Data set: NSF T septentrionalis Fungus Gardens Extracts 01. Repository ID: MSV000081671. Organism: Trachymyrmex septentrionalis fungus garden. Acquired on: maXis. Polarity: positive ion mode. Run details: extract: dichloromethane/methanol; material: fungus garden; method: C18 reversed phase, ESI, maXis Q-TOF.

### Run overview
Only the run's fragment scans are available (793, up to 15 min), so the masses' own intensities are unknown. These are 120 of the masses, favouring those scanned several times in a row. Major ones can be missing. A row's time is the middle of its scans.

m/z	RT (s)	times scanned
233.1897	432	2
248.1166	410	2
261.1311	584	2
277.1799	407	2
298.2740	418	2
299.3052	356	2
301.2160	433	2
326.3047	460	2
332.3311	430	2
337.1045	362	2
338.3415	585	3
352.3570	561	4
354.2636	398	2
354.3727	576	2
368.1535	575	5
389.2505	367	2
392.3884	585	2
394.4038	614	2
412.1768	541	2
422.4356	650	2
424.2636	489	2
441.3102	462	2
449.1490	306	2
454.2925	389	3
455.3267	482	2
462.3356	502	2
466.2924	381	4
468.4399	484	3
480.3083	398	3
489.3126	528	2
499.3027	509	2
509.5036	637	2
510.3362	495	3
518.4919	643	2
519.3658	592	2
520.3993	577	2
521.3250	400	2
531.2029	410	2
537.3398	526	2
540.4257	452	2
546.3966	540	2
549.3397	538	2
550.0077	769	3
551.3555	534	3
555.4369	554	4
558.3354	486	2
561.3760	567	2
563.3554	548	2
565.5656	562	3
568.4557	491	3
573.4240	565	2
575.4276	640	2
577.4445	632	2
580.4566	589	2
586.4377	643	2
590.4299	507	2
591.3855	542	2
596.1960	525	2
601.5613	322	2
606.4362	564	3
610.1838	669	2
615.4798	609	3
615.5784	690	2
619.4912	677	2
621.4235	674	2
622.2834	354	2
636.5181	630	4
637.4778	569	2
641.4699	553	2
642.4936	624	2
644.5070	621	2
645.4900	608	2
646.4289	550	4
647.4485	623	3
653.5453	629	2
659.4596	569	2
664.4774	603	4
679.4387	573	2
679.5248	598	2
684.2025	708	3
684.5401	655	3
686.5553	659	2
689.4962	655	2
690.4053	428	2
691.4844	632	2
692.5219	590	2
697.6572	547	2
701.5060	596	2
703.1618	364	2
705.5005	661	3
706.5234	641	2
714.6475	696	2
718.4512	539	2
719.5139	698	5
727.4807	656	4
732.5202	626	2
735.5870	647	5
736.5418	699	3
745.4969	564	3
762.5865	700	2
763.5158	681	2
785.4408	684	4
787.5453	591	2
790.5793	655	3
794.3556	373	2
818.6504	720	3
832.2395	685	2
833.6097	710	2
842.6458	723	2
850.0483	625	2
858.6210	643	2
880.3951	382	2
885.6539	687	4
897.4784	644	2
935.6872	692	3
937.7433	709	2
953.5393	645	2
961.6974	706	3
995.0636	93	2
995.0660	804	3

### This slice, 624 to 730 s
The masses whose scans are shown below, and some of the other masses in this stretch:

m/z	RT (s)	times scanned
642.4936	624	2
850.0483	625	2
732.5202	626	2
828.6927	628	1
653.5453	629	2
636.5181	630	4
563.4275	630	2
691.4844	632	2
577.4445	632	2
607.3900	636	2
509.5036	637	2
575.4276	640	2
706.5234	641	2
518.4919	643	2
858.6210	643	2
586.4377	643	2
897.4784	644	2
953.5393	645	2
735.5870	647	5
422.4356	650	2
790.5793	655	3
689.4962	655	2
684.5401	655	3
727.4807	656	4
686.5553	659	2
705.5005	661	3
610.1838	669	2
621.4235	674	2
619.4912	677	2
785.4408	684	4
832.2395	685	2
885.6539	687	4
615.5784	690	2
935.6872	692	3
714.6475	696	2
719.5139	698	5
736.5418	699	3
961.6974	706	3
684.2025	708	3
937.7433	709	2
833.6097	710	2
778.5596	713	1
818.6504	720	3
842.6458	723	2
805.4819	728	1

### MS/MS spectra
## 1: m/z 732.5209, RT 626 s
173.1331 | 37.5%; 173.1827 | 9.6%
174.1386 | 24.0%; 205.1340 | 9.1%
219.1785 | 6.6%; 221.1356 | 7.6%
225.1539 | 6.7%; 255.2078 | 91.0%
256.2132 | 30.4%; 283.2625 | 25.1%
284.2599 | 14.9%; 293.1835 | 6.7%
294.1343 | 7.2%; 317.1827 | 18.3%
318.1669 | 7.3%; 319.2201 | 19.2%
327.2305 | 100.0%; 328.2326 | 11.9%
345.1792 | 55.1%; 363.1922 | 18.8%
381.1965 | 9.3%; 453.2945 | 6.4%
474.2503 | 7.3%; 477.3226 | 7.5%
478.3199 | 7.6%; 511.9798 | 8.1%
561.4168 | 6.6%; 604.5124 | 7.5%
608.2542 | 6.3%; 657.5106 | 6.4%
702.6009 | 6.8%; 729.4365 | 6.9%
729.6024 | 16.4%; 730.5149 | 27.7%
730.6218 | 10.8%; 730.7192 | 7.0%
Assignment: Best ion formula, uncertain: C46H70NO6+. This scan alone may not settle the call.

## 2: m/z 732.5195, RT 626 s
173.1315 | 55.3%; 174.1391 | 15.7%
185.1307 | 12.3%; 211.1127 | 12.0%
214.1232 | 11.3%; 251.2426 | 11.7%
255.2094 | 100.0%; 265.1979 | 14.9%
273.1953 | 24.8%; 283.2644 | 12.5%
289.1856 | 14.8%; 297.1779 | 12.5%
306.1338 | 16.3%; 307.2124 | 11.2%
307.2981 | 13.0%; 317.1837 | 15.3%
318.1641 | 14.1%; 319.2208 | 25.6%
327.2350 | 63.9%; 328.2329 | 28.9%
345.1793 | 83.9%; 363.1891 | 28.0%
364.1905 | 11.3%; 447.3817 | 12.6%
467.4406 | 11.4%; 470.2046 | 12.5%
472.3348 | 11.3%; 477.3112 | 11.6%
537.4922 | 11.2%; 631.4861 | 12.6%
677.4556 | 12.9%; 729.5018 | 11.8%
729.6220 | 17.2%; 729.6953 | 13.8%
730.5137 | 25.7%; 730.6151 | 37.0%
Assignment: Best ion formula, uncertain: C46H70NO6+. This scan alone may not settle the call.

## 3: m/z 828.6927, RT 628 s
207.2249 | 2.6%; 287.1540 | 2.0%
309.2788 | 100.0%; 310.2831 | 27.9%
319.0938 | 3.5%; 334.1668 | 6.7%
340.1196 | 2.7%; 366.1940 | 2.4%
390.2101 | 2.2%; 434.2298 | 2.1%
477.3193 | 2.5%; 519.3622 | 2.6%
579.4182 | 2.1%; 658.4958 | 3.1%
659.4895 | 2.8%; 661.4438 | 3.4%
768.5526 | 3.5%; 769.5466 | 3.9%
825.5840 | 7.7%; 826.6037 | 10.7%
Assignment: Best ion formula, uncertain: C48H94NO9+. Another ion of the same compound would help confirm this. (p = 0.60).
Annotated peaks:
  309.2788 C20H37O2+

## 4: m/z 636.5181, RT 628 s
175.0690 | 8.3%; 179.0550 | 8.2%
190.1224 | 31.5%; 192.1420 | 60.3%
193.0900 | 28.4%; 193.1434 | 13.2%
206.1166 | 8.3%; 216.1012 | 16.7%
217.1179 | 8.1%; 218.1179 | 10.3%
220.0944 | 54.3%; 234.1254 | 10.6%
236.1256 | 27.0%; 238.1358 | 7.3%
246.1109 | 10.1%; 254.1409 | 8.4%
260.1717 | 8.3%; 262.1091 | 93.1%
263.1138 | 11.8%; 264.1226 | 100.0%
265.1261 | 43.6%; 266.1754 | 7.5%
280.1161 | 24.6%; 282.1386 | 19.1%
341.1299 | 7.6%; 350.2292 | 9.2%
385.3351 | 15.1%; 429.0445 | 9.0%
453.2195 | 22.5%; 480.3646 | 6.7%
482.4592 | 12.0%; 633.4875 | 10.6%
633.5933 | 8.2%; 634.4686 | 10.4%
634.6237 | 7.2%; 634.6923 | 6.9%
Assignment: Best ion formula, uncertain: C38H70NO6+. This scan alone may not settle the call.

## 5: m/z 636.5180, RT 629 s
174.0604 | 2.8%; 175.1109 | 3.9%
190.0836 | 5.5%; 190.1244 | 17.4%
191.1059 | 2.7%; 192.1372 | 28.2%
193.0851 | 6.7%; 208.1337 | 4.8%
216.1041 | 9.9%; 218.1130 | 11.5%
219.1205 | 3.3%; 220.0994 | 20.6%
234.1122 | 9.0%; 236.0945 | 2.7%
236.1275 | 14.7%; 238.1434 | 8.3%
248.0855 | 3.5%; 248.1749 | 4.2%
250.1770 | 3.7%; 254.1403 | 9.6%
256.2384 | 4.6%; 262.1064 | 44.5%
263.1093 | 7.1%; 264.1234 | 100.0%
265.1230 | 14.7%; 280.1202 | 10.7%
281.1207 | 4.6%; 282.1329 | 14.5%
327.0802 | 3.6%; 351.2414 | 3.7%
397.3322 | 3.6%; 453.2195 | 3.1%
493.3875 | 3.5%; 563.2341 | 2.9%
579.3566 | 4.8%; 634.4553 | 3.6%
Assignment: Best ion formula, uncertain: C38H70NO6+. This scan alone may not settle the call. (p = 0.74).
Annotated peaks:
  192.1372 C12H18NO+
  193.0851 C11H13O3+
  208.1337 C12H18NO2+
  234.1122 C13H16NO3+
  236.1275 C13H18NO3+
  238.1434 C13H20NO3+
  262.1064 C14H16NO4+
  264.1234 C14H18NO4+
  265.1230 C18H17O2+
  282.1329 C14H20NO5+

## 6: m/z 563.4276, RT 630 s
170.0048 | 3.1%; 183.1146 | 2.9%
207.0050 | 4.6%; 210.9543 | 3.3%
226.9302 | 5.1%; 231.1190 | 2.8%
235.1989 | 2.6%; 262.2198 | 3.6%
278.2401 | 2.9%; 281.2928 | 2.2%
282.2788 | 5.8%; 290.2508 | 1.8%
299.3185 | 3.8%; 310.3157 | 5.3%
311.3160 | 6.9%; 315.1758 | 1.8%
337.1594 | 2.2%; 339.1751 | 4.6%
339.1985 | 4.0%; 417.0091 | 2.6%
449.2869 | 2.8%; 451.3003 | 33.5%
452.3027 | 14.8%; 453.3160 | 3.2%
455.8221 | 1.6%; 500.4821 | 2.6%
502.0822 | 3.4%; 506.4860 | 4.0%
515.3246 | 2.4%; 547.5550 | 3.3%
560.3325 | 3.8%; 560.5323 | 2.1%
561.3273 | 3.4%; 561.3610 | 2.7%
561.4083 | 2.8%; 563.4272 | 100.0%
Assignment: Best ion formula, uncertain: C32H60NaO6+.

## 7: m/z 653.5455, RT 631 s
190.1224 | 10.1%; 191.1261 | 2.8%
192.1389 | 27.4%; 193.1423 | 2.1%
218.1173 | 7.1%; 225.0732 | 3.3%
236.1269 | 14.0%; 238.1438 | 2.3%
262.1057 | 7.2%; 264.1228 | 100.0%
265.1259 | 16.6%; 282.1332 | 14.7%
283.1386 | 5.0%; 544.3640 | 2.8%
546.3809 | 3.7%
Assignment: Best ion formula, uncertain: C38H73N2O6+. Another ion of the same compound would help confirm this. (p = 0.74).
Annotated peaks:
  190.1224 C12H16NO+
  192.1389 C12H18NO+
  218.1173 C13H16NO2+
  236.1269 C13H18NO3+
  264.1228 C14H18NO4+
  282.1332 C14H20NO5+

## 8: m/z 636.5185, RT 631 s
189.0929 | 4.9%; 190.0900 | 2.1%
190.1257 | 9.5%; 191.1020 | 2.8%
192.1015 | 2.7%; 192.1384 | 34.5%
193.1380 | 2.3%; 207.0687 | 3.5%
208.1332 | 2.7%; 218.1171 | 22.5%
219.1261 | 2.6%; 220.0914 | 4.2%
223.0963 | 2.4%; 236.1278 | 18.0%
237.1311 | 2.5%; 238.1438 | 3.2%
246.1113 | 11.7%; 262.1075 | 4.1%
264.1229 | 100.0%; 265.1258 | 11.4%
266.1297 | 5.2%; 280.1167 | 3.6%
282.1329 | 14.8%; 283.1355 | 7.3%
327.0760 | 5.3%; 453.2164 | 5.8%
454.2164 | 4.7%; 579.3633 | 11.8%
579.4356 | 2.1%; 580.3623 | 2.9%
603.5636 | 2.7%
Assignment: Best ion formula, uncertain: C38H70NO6+. This scan alone may not settle the call. (p = 0.76).
Annotated peaks:
  192.1384 C12H18NO+
  218.1171 C13H16NO2+
  236.1278 C13H18NO3+
  246.1113 C14H16NO3+
  262.1075 C14H16NO4+
  264.1229 C14H18NO4+
  282.1329 C14H20NO5+

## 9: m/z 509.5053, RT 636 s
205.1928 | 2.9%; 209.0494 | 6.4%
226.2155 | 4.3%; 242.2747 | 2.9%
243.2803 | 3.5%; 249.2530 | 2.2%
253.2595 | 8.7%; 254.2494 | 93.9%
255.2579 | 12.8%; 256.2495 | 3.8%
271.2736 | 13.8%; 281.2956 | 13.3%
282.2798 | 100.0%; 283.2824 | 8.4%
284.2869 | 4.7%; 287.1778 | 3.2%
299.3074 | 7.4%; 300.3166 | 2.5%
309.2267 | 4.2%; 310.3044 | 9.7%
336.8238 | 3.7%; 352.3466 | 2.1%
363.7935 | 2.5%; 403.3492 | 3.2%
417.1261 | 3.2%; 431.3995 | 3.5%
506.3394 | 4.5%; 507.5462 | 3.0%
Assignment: [M+H]+ of C32H64N2O2; a weak lead is N-[2-(tetradecanoylamino)ethyl]hexadecanamide, CCCCCCCCCCCCCCCC(=O)NCCNC(=O)CCCCCCCCCCCCC or something close to it. This scan alone may not settle the call. (p = 0.62).
Annotated peaks:
  226.2155 C14H28NO+
  271.2736 C16H35N2O+
  281.2956 C18H37N2+
  282.2798 C18H36NO+

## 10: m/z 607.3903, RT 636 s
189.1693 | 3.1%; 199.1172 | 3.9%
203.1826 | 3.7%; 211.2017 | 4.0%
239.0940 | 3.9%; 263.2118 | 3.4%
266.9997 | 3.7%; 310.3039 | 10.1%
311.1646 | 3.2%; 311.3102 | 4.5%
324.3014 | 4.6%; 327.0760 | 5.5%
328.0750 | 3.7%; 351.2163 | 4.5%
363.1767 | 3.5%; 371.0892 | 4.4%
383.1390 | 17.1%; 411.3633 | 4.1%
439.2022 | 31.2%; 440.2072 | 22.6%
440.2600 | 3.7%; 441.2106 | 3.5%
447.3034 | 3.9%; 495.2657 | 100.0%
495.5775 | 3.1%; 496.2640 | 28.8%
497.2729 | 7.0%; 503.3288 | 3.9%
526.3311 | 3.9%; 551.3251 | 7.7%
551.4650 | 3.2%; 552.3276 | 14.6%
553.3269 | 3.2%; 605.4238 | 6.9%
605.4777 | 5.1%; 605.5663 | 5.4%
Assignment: Best ion formula, uncertain: C38H56O4P+. This scan alone may not settle the call. (p = 0.80).
Annotated peaks:
  383.1390 C22H24O4P+
  411.3633 C29H47O+
  439.2022 C26H32O4P+
  495.2657 C30H40O4P+

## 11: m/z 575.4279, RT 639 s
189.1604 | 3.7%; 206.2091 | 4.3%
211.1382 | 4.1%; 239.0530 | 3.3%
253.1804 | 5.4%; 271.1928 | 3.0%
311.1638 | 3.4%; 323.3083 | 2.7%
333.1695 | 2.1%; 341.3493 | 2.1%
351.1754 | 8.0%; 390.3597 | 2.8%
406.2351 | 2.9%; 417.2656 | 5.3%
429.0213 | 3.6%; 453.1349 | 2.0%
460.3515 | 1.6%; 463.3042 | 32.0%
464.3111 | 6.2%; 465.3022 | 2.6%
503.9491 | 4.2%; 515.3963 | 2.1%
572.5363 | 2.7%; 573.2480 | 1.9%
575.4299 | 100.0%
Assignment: Best ion formula, uncertain: C33H60NaO6+. (p = 0.81).
Annotated peaks:
  239.0530 C9H12NaO6+
  253.1804 C15H25O3+
  463.3042 C25H44NaO6+
  575.4299 C33H60NaO6+ (precursor)

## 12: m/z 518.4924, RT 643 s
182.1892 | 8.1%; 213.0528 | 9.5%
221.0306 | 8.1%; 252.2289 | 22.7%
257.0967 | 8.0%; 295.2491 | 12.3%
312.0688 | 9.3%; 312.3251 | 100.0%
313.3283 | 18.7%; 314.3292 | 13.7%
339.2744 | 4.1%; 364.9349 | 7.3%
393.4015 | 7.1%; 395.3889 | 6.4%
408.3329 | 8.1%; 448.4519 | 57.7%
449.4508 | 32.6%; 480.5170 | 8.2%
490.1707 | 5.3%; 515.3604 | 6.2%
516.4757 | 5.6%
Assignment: Best ion formula, uncertain: C34H64NO2+. This scan alone may not settle the call. (p = 0.80).
Annotated peaks:
  182.1892 C12H24N+
  312.3251 C20H42NO+
  395.3889 C26H51O2+
  448.4519 C30H58NO+ (loss of C4H6O)

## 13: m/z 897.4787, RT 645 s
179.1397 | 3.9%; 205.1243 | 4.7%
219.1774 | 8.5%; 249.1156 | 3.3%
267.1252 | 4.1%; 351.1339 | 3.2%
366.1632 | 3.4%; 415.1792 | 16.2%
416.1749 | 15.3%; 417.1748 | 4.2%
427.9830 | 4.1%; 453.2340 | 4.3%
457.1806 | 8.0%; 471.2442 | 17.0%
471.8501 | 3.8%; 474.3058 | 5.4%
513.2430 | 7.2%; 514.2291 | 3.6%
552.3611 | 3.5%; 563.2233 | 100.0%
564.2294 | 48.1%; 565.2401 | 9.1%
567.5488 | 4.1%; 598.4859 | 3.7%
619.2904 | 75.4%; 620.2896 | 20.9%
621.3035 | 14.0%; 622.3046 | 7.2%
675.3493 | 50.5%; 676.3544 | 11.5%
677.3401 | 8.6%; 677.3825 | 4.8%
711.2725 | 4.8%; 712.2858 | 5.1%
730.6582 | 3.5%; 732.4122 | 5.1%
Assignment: Best ion formula, uncertain: C53H69O12+. (p = 0.57).
Annotated peaks:
  415.1792 C16H31O12+
  416.1749 C30H24O2+•
  417.1748 C19H29O10+
  453.2340 C20H37O11+
  457.1806 C32H25O3+
  471.2442 C20H39O12+
  513.2430 C36H33O3+
  565.2401 C32H37O9+
  619.2904 C36H43O9+
  621.3035 C36H45O9+
  675.3493 C40H51O9+
  677.3825 C44H53O6+
Candidates for C53H68O12 [M+H]+, with the chance of each:
  CC(C)(C)c1cc(CCC(=O)OCC(COC(=O)CCc2ccc(O)cc2)(COC(=O)CCc2ccc(O)cc2)COC(=O)CCc2cc(C(C)(C)C)c(O)c(C(C)(C)C)c2)ccc1O (in silico) (0.14)
  something else (0.86)

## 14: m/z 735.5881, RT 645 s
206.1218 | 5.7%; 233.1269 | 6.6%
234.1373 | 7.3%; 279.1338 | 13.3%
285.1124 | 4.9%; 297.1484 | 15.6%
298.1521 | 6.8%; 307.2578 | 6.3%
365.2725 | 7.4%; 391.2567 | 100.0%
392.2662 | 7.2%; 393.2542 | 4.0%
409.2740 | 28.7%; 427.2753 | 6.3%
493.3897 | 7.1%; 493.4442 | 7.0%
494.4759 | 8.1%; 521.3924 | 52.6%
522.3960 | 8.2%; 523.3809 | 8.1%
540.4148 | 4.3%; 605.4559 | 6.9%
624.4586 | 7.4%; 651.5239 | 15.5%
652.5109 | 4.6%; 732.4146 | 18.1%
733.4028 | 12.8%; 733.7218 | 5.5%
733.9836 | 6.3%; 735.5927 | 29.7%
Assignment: Best ion formula, uncertain: C43H79N2O7+. (p = 0.59).
Annotated peaks:
  279.1338 C14H19N2O4+
  285.1124 C17H17O4+
  297.1484 C19H21O3+
  307.2578 C15H35N2O4+
  393.2542 C25H33N2O2+
  493.3897 C30H53O5+
  521.3924 C30H53N2O5+
  651.5239 C42H69NO4+•
  652.5109 C38H70NO7+ (loss of C5H9N)
  735.5927 C43H79N2O7+ (precursor)

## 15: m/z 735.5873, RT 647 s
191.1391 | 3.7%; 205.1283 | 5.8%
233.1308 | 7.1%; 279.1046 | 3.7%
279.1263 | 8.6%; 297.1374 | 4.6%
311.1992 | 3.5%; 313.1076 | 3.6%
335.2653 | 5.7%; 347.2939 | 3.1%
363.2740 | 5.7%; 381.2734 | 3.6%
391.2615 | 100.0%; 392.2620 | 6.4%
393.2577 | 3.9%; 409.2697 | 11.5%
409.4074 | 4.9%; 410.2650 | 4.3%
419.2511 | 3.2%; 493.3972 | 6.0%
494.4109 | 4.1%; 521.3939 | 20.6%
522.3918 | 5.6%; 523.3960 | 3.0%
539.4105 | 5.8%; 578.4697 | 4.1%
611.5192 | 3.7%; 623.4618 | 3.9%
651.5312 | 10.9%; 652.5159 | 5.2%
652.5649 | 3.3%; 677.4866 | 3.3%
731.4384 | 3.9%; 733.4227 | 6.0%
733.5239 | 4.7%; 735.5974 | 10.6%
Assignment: Best ion formula, uncertain: C43H79N2O7+. (p = 0.60).
Annotated peaks:
  363.2740 C19H39O6+
  391.2615 C27H35O2+
  409.2697 C22H37N2O5+
  521.3939 C30H53N2O5+
  652.5159 C38H70NO7+ (loss of C5H9N)

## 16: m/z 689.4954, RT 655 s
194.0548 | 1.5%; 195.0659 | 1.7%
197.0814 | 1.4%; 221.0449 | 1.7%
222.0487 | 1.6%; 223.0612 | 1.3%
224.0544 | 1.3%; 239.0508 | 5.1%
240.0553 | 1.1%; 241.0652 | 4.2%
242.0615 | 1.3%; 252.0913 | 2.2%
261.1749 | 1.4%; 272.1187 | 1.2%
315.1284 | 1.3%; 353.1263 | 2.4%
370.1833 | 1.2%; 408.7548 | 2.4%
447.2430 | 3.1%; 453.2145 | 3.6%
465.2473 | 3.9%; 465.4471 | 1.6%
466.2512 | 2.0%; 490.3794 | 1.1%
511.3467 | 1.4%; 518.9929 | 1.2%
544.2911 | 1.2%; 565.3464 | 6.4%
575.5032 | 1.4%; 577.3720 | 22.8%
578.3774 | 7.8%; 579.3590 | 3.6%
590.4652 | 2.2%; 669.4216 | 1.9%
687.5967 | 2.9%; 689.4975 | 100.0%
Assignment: Tentative formulas, best first: C39H70NaO8+, score 0.10.

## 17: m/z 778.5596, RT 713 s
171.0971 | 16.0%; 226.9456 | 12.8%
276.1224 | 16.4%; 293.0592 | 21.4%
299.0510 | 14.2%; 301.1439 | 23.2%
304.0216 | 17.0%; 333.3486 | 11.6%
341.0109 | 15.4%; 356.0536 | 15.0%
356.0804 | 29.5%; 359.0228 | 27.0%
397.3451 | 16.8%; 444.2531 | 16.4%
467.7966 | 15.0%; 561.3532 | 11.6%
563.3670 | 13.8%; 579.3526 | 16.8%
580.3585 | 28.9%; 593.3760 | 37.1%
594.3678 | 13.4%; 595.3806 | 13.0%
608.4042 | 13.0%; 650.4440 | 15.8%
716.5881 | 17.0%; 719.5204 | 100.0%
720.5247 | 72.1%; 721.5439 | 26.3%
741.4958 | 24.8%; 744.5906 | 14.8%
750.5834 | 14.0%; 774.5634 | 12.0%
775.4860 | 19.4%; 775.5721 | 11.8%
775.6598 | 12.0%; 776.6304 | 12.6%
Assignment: Best ion formula, uncertain: C41H81NO10P+. This scan alone may not settle the call.

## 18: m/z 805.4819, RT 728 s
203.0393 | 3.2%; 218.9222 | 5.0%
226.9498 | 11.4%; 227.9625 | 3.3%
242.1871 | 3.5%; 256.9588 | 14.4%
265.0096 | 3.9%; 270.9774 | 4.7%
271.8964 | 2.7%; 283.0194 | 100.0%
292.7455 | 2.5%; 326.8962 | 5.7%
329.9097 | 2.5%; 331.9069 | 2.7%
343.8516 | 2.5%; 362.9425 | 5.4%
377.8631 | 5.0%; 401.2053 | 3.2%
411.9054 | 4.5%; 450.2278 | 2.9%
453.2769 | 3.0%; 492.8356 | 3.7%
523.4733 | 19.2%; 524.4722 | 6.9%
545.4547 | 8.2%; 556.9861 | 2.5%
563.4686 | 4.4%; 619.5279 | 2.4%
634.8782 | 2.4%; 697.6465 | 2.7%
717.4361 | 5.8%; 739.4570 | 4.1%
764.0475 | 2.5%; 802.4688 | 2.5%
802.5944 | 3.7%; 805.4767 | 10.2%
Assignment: Probably PI 30:0, C39H75O13P, as [M+Na]+. (p = 0.82).
Annotated peaks:
  283.0194 C6H13NaO9P+
  523.4733 C33H63O4+
  805.4767 C39H75NaO13P+ (precursor)

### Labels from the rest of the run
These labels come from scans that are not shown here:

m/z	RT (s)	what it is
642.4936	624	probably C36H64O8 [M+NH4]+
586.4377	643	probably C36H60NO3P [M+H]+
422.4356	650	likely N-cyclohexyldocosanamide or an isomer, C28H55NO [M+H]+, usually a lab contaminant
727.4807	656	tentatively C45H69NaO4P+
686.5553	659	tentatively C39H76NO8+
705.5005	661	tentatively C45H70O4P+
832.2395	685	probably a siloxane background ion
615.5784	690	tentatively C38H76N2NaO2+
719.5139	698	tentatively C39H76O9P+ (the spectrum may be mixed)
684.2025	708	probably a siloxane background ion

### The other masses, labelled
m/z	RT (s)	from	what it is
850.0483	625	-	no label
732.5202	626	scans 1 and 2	tentatively C46H70NO6+
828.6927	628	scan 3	tentatively C48H94NO9+
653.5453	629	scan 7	tentatively C38H73N2O6+
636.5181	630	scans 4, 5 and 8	tentatively C38H70NO6+
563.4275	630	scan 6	tentatively C32H60NaO6+
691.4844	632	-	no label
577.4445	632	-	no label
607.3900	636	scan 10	tentatively C38H56O4P+
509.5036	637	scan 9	tentatively N-[2-(tetradecanoylamino)ethyl]hexadecanamide or an isomer, C32H64N2O2 [M+H]+, usually a lab contaminant
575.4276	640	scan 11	tentatively C33H60NaO6+
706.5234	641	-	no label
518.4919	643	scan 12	tentatively C34H64NO2+
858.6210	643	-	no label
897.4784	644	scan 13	tentatively C53H69O12+
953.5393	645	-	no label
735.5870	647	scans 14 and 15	tentatively C43H79N2O7+
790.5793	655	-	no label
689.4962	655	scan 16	no label
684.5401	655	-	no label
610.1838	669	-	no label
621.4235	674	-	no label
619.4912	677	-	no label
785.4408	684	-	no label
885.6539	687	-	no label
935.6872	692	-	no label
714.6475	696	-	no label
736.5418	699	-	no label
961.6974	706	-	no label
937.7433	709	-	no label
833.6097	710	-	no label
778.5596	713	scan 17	tentatively C41H81NO10P+
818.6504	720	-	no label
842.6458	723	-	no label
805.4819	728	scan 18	likely PI 30:0, C39H75O13P [M+Na]+